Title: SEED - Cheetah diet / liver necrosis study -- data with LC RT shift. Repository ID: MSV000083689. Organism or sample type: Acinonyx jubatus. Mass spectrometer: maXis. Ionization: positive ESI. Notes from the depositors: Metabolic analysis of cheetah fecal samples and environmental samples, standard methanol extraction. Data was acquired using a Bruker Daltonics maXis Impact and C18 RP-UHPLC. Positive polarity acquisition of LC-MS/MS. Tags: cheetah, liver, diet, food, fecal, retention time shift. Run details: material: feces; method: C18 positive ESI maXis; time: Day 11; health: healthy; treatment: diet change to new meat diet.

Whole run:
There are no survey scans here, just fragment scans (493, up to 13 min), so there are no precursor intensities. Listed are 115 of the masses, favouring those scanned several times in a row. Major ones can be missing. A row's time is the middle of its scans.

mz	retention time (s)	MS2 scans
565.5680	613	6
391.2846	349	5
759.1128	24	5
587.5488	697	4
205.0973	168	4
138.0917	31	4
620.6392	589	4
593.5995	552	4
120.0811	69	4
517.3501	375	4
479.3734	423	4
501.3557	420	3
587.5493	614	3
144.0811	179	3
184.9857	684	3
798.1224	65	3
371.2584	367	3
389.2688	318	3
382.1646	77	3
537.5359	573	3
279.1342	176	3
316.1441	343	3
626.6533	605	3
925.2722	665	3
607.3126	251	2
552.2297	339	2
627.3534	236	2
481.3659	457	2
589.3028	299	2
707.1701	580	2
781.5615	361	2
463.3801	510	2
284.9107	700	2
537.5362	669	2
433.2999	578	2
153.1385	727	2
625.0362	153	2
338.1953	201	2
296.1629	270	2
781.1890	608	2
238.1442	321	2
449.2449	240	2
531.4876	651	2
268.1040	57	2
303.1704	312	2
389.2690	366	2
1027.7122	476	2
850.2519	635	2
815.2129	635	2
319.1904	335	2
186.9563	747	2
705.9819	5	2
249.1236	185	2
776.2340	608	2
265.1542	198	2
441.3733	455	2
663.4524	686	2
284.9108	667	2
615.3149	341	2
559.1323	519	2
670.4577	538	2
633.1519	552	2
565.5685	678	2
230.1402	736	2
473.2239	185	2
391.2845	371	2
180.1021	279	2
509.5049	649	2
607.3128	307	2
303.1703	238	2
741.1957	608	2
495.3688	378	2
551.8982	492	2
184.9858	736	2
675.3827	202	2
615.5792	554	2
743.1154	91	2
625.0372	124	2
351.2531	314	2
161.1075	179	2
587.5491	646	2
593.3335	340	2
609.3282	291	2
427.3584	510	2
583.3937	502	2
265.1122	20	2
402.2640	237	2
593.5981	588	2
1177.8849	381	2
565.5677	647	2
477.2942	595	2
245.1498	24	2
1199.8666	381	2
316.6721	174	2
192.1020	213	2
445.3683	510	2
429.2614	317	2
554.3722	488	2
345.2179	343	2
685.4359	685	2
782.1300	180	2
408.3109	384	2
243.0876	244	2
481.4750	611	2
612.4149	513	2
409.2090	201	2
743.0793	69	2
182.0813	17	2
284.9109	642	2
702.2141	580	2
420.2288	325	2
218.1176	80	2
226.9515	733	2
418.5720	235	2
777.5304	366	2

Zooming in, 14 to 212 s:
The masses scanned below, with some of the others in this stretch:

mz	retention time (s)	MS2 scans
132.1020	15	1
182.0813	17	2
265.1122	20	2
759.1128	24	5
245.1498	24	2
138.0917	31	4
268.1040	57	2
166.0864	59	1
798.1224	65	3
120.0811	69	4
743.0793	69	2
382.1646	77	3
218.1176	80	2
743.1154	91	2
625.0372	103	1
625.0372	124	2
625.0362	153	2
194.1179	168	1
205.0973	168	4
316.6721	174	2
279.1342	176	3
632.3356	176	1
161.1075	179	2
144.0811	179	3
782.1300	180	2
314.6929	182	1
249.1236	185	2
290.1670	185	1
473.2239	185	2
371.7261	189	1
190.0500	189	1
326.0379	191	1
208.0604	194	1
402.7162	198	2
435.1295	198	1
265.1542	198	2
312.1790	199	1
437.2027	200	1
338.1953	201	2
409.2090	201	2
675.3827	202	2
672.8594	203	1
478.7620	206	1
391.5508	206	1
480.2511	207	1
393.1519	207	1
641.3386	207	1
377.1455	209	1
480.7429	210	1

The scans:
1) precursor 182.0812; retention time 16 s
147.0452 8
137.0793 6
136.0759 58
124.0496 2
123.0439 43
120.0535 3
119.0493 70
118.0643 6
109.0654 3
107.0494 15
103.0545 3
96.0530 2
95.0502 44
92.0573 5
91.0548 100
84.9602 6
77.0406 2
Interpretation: Level 2: Tyrosine | C9H11NO3 | [M+H]+ | c1cc(CC(N)C(=O)O)ccc1O.
Peaks: 91.0548 C7H7+ benzyl/tropylium; 95.0502 C6H7O+ loss of C3H5NO2; 103.0545 C8H7+ loss of CH5NO3; 107.0494 C7H7O+ hydroxybenzyl; 109.0654 C7H9O+ loss of C2H3NO2; 119.0493 C8H7O+ loss of CH5NO2; 123.0439 C7H7O2+ loss of C2H5NO; 136.0759 C8H10NO+ tyrosine immonium; 147.0452 C9H7O2+ loss of H2O + NH3

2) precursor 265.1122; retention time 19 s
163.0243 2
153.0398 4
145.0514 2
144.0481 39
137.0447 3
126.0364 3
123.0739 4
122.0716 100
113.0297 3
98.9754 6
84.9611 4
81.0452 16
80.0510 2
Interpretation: [M]+, C12H17N4OS, Cc1ncc(C[n+]2csc(CCO)c2C)c(=N)[nH]1, Thiamine [level 2].
Peaks: 81.0452 C4H5N2+ loss of C8H12N2OS; 122.0716 C6H8N3+ loss of C6H9NOS; 144.0481 C6H10NOS+ loss of C6H7N3

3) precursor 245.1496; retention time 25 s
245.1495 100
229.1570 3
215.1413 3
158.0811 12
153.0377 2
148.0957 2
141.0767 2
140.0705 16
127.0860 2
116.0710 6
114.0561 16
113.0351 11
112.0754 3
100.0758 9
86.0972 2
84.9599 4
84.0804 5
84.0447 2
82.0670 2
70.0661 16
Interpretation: C11H21N2O4+; most likely C11H21N2O4 as [M]+. No structure assigned. Confidence 0.91.
Chance of each structure for C11H21N2O4 [M]+: C[N+](C)(C)C(CO)C(=O)N1CCCC1C(=O)O (in silico) 18%; other 82%
Peaks: 70.0661 C4H8N+ loss of C7H13NO4; 84.0447 C4H6NO+ loss of C7H15NO3; 84.0804 C5H10N+ loss of C6H11NO4; 86.0972 C5H12N+ loss of C6H9NO4; 100.0758 C5H10NO+ loss of C6H11NO3; 112.0754 C6H10NO+ loss of C5H11NO3; 113.0351 C4H5N2O2+ loss of C7H16O2; 114.0561 C5H8NO2+ loss of C6H13NO2; 116.0710 C5H10NO2+ loss of C6H11NO2; 127.0860 C6H11N2O+ loss of C5H10O3; 140.0705 C7H10NO2+ loss of C4H11NO2; 158.0811 C7H12NO3+ loss of C4H9NO; 245.1495 precursor

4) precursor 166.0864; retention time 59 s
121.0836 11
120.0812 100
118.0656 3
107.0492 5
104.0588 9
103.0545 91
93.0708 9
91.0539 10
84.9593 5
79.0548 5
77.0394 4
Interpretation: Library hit: Phenylalanine; C9H11NO2; [M+H]+; NC(Cc1ccccc1)C(=O)O. Isomers are not excluded.
Peaks: 79.0548 C6H7+ loss of C3H5NO2; 91.0539 C7H7+ benzyl/tropylium; 93.0708 C7H9+ loss of C2H3NO2; 103.0545 C8H7+ loss of CH5NO2; 120.0812 C8H10N+ phenylalanine immonium

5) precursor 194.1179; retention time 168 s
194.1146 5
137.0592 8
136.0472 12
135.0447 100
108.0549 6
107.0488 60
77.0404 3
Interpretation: The ion is C11H16NO2+. Confidence 1.00.
Chance of each structure: (4-carboxyphenyl)methyl-trimethylazanium, C[N+](C)(C)Cc1ccc(C(=O)O)cc1 as [M]+ 14%; 2-phenyl-2-(trimethylazaniumyl)acetate, C[N+](C)(C)C(C(=O)[O-])c1ccccc1 as [M+H]+ 3%; C[N+](C)(C)CC(=O)c1ccc(O)cc1 as [M]+ (in silico) 3%; other 80%
Peaks: 107.0488 C7H7O+ loss of C4H9NO; 135.0447 C8H7O2+ loss of C3H9N; 137.0592 C8H9O2+ loss of C3H7N

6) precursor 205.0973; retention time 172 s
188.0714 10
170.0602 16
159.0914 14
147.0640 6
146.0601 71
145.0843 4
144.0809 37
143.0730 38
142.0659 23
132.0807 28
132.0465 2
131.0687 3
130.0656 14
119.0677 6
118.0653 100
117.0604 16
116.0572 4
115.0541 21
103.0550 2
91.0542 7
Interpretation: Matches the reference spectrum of Tryptophan. Formula C11H12N2O2, ion [M+H]+, structure NC(Cc1c[nH]c2ccccc12)C(=O)O.
Peaks: 91.0542 C7H7+ loss of C4H6N2O2; 115.0541 C9H7+ loss of C2H6N2O2; 118.0653 C8H8N+ loss of C3H5NO2; 130.0656 C9H8N+ indolylmethyl (quinolinium); 132.0807 C9H10N+ loss of C2H3NO2; 142.0659 C10H8N+ loss of CH5NO2; 143.0730 C10H9N+•; 144.0809 C10H10N+ loss of CH3NO2; 146.0601 C9H8NO+ loss of C2H5NO; 159.0914 C10H11N2+ tryptophan immonium; 170.0602 C11H8NO+ loss of H2O + NH3; 188.0714 C11H10NO2+ loss of NH3

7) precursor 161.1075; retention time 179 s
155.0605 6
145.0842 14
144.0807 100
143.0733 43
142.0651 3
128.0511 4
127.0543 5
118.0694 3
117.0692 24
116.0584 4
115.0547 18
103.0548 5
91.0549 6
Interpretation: [M+H]+ of C10H12N2, probably Tryptamine, NCCc1c[nH]c2ccccc12. Confidence 0.83.
Chance of each structure for C10H12N2 [M+H]+: Tryptamine, NCCc1c[nH]c2ccccc12 83%; other 17%
Peaks: 91.0549 C7H7+ loss of C3H6N2; 103.0548 C8H7+ loss of C2H6N2; 115.0547 C9H7+ loss of CH6N2; 117.0692 C9H9+ loss of CH4N2; 143.0733 C10H9N+•; 144.0807 C10H10N+ loss of NH3

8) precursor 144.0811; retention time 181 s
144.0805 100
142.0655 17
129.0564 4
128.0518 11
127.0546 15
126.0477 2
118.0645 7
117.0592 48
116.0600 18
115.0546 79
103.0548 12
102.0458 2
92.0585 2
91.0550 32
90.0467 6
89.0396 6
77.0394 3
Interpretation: Appears at about the same time as scan 7, and the two masses fit one molecule, C10H12N2, as [M+H]+ there and [M+H-NH3]+ here. That would make the ion C10H10N+.
Peaks: 89.0396 C7H5+ loss of C3H5N; 91.0550 C7H7+ loss of C3H3N; 103.0548 C8H7+ loss of C2H3N; 115.0546 C9H7+ loss of CH3N; 127.0546 C10H7+ loss of NH3; 144.0805 precursor

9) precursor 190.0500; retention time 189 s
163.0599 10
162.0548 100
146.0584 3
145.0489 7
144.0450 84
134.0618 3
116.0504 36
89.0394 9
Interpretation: C10H7NO3, seen as [M+H]+. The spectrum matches Kynurenic acid, O=C(O)c1cc(O)c2ccccc2n1 (MSI level 2).
Peaks: 89.0394 C7H5+ loss of C3H3NO3; 116.0504 C8H6N+ loss of C2H2O3; 144.0450 C9H6NO+ loss of CH2O2; 162.0548 C9H8NO2+ loss of CO

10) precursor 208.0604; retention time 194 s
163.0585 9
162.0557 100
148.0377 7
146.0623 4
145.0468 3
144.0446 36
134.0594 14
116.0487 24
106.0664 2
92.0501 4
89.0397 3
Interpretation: The ion is C10H10NO4+. This ion alone may not settle the call. Confidence 0.92.
Peaks: 116.0487 C8H6N+ loss of C2H4O4; 134.0594 C8H8NO+ loss of C2H2O3; 144.0446 C9H6NO+ loss of CH2O2 + H2O; 162.0557 C9H8NO2+ loss of CH2O2

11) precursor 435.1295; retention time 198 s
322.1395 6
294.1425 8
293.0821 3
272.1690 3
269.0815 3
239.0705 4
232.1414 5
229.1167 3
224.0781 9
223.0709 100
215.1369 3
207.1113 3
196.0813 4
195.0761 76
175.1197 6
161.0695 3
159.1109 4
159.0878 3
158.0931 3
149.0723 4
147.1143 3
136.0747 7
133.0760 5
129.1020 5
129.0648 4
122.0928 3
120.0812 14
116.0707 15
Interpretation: Small ions: 133.0760 C8H9N2+, 120.0812 C8H10N+, 116.0707 C5H10NO2+. No confident formula. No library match.

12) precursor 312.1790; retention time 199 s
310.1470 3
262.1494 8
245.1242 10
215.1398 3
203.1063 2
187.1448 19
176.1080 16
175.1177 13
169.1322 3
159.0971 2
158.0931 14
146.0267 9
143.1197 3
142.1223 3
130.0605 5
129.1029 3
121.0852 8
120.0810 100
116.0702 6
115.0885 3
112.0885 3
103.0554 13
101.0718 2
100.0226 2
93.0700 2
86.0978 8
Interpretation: Small ions: 120.0810 C8H10N+. No confident formula. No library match.

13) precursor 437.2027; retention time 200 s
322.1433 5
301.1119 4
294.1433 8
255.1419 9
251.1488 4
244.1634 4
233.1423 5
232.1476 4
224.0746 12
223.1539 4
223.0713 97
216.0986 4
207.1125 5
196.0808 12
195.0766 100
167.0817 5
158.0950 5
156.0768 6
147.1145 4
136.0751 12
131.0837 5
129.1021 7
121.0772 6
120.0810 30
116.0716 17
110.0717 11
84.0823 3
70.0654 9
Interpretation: Ion formula probably C20H29N4O7+. Confidence 0.58.
Peaks: 70.0654 C4H8N+; 110.0717 C5H8N3+; 116.0716 C5H10NO2+; 120.0810 C8H10N+; 121.0772 C7H9N2+; 129.1021 C6H13N2O+; 136.0751 C8H10NO+; 156.0768 C6H10N3O2+; 167.0817 C8H11N2O2+; 195.0766 C9H11N2O3+; 207.1125 C11H15N2O2+; 223.0713 C10H11N2O4+; 223.1539 C10H23O5+

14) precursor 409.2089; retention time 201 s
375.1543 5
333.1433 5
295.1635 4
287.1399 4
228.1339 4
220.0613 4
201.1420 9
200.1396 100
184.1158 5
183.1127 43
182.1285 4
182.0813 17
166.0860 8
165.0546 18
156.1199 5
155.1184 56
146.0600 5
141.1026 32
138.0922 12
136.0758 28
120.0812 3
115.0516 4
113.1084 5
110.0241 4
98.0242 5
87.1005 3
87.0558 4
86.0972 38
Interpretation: [M+H]+ of C19H28N4O6; a weak lead is Asn-Leu-Tyr, CC(C)CC(NC(=O)C(N)CC(N)=O)C(=O)NC(Cc1ccc(O)cc1)C(=O)O or something close to it. Confidence 0.52. Likely class: Polypeptides.
Chance of each structure for C19H28N4O6 [M+H]+: Asn-Leu-Tyr, CC(C)CC(NC(=O)C(N)CC(N)=O)C(=O)NC(Cc1ccc(O)cc1)C(=O)O 42%; Asn-Ile-Tyr, CCC(C)C(NC(=O)C(N)CC(N)=O)C(=O)NC(Cc1ccc(O)cc1)C(=O)O 10%; other 48%
Peaks: 86.0972 C5H12N+; 87.0558 C3H7N2O+; 98.0242 C4H4NO2+; 110.0241 C5H4NO2+; 113.1084 C6H13N2+; 136.0758 C8H10NO+; 138.0922 C8H12NO+; 141.1026 C7H13N2O+; 146.0600 C9H8NO+; 155.1184 C8H15N2O+; 165.0546 C9H9O3+; 166.0860 C9H12NO2+; 182.0813 C9H12NO3+; 182.1285 C9H16N3O+; 183.1127 C9H15N2O2+; 200.1396 C9H18N3O2+; 287.1399 C16H19N2O3+ loss of C3H10N2O3

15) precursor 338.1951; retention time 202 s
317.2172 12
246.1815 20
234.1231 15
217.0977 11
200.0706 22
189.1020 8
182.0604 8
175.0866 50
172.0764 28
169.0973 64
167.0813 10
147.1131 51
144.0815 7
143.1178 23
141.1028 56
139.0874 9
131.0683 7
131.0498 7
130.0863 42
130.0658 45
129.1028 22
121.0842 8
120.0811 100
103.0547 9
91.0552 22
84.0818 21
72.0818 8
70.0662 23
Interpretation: Small ions: 147.1131 C6H15N2O2+, 144.0815 C10H10N+, 143.1178 C7H15N2O+, 141.1028 C7H13N2O+, 139.0874 C7H11N2O+, 130.0863 C6H12NO2+, 130.0658 C9H8N+, 129.1028 C6H13N2O+, 120.0811 C8H10N+, 103.0547 C8H7+. No confident formula. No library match.

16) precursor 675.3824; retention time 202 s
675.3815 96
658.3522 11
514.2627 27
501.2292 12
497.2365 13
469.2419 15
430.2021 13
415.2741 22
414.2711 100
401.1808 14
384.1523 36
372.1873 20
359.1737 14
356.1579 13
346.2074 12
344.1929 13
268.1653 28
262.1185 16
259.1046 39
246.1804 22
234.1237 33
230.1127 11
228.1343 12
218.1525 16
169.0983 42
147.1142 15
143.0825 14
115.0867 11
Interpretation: C32H51N8O8+; most likely C32H50N8O8 as [M+H]+. No structure assigned. Confidence 0.91.
Chance of each structure for C32H50N8O8 [M+H]+: CC(NC(=O)C1CCCN1C(=O)C(Cc1ccccc1)NC(=O)C(N)CC(N)=O)C(=O)NC(C(=O)NC(CCCCN)C(=O)O)C(C)C (in silico) 19%; other 81%
Peaks: 115.0867 C5H11N2O+; 143.0825 C6H11N2O2+; 169.0983 C8H13N2O2+; 228.1343 C10H18N3O3+; 230.1127 C7H14N6O3+•; 234.1237 C12H16N3O2+; 262.1185 C13H16N3O3+; 268.1653 C13H22N3O3+; 344.1929 C14H26N5O5+; 346.2074 C12H26N8O4+•; 356.1579 C14H22N5O6+; 359.1737 C19H19N8+; 384.1523 C15H22N5O7+; 414.2711 C19H36N5O5+; 469.2419 C20H33N6O7+; 497.2365 C21H33N6O8+ loss of C11H18N2; 514.2627 C21H36N7O8+ loss of C11H15N; 675.3815 precursor

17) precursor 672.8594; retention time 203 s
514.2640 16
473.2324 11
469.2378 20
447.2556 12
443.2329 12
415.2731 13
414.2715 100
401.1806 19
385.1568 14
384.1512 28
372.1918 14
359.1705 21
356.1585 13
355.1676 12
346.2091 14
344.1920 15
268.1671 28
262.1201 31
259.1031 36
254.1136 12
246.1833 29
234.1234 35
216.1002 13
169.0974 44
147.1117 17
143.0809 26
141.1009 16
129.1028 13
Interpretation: Small ions: 169.0974 C8H13N2O2+, 129.1028 C6H13N2O+. No confident formula. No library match.

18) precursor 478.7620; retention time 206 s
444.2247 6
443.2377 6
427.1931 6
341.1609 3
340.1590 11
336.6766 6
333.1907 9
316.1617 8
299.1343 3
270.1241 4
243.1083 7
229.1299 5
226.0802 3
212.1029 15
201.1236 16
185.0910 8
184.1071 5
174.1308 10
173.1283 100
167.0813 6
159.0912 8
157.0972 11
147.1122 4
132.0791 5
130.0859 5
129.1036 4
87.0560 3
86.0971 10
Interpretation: Small ions: 157.0972 C7H13N2O2+, 86.0971 C5H12N+. No confident formula. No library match.

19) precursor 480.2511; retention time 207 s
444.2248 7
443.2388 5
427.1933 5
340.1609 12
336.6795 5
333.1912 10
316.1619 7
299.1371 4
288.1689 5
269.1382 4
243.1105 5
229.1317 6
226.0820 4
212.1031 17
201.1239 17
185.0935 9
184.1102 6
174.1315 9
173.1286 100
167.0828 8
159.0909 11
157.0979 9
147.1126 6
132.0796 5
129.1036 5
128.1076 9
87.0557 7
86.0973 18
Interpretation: Small ions: 173.1286 C8H17N2O2+, 157.0979 C7H13N2O2+, 147.1126 C6H15N2O2+, 128.1076 C7H14NO+, 87.0557 C3H7N2O+. No confident formula. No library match.

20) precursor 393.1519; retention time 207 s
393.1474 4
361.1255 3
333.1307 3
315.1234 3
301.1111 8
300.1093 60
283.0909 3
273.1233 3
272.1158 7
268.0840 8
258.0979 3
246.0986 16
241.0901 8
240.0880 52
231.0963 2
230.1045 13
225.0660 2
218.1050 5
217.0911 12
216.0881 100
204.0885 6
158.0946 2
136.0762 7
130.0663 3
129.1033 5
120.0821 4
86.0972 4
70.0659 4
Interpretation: [M+H]+ of C16H20N6O6; best candidate, uncertain: COC(=O)NC(C(=O)OC)C(O)Cc1c(C)nc2n(C)c3nc[nH]c3c(=O)n12. Confidence 0.64. Likely class: Carboxylic acids and derivatives.
Chance of each structure for C16H20N6O6 [M+H]+: COC(=O)NC(C(=O)OC)C(O)Cc1c(C)nc2n(C)c3nc[nH]c3c(=O)n12 64%; COC(=O)NC(CC(O)c1c(C)nc2n(C)c3nc[nH]c3c(=O)n12)C(=O)OC (in silico) 3%; other 33%
Peaks: 86.0972 C5H12N+; 129.1033 C6H13N2O+; 136.0762 C8H10NO+; 204.0885 C9H10N5O+ loss of C7H11NO5; 216.0881 C10H10N5O+ loss of C6H11NO5; 230.1045 C11H12N5O+ loss of C5H9NO5; 268.0840 C13H10N5O2+; 300.1093 C14H14N5O3+ loss of C2H7NO3

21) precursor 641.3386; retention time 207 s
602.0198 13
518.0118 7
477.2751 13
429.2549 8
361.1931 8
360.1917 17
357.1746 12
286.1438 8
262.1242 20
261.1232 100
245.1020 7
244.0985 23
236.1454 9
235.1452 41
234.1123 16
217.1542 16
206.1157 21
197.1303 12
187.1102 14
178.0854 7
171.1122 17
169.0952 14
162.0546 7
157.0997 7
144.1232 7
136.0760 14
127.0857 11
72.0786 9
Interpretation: Small ions: 136.0760 C8H10NO+. No confident formula. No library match.

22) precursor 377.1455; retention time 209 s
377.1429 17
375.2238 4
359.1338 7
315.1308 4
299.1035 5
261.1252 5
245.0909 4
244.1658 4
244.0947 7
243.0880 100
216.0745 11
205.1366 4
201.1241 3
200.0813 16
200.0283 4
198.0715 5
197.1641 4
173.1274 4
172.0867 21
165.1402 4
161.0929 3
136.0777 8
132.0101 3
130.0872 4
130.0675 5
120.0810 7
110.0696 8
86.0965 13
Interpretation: Riboflavin, Cc1cc2nc3c(=O)[nH]c(=O)nc-3n(CC(O)C(O)C(O)CO)c2cc1C; C17H20N4O6, [M+H]+. No standard was run. Confidence 0.90. Likely class: Pteridines and derivatives.
Chance of each structure for C17H20N4O6 [M+H]+: Riboflavin, Cc1cc2nc3c(=O)[nH]c(=O)nc-3n(CC(O)C(O)C(O)CO)c2cc1C 90%; other 10%
Peaks: 86.0965 C5H12N+; 120.0810 C8H10N+; 130.0872 C6H12NO2+; 172.0867 C10H10N3+; 198.0715 C4H12N3O6+ loss of C13H9N; 200.0813 C11H10N3O+ loss of C6H11NO5; 216.0745 C8H12N2O5+•; 243.0880 C12H11N4O2+ loss of C5H10O4; 299.1035 C16H15N2O4+ loss of CH6N2O2; 377.1429 precursor

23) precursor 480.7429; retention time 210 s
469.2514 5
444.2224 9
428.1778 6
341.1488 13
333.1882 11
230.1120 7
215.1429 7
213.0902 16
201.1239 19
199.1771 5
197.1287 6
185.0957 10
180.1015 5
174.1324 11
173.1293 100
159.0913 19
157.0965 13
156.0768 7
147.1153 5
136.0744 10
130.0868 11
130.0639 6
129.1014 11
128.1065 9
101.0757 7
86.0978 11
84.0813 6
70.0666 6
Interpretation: Small ions: 173.1293 C8H17N2O2+, 156.0768 C6H10N3O2+, 130.0868 C6H12NO2+, 84.0813 C5H10N+. No confident formula. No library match.

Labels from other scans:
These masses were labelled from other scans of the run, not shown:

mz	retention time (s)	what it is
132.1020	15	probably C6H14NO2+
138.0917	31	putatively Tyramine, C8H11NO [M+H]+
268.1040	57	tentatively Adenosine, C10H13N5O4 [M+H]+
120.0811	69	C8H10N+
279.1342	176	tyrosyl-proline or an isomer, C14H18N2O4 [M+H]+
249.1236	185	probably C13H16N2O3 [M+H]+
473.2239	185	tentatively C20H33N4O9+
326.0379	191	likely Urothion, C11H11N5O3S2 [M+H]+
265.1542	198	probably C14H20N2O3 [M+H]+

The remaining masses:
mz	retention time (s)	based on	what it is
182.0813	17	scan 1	putatively Tyrosine, C9H11NO3 [M+H]+
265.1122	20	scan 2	putatively Thiamine, C12H17N4OS [M]+
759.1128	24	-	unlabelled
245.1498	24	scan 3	probably C11H21N2O4 [M]+
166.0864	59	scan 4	putatively Phenylalanine, C9H11NO2 [M+H]+
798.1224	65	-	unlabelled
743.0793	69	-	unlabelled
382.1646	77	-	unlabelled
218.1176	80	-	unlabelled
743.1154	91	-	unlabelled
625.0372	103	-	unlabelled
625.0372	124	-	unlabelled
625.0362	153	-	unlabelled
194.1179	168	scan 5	C11H16NO2+
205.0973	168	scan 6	putatively Tryptophan, C11H12N2O2 [M+H]+
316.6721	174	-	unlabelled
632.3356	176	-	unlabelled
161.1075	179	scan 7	likely Tryptamine, C10H12N2 [M+H]+
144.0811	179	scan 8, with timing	probably [M+H-NH3]+ of the molecule that gives 161.1075 (likely Tryptamine)
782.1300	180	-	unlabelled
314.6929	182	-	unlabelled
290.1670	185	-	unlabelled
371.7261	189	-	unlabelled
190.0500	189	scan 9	putatively Kynurenic acid, C10H7NO3 [M+H]+
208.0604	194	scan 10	probably C10H10NO4+
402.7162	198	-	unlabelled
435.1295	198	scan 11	unlabelled
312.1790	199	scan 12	unlabelled
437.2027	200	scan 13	tentatively C20H29N4O7+
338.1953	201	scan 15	unlabelled
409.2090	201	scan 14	tentatively Asn-Leu-Tyr or an isomer, C19H28N4O6 [M+H]+
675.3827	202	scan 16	probably C32H50N8O8 [M+H]+
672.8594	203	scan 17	unlabelled
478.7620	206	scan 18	unlabelled
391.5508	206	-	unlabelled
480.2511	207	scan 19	unlabelled
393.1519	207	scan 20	tentatively COC(=O)NC(C(=O)OC)C(O)Cc1c(C)nc2n(C)c3nc[nH]c3c(=O)n12, C16H20N6O6 [M+H]+
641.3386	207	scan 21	unlabelled
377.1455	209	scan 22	Riboflavin, C17H20N4O6 [M+H]+
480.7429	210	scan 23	unlabelled

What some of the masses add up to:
- At 179 s, 2 masses probably come from one molecule, likely Tryptamine (C10H12N2): 161.1075 [M+H]+ and 144.0811 [M+H-NH3]+.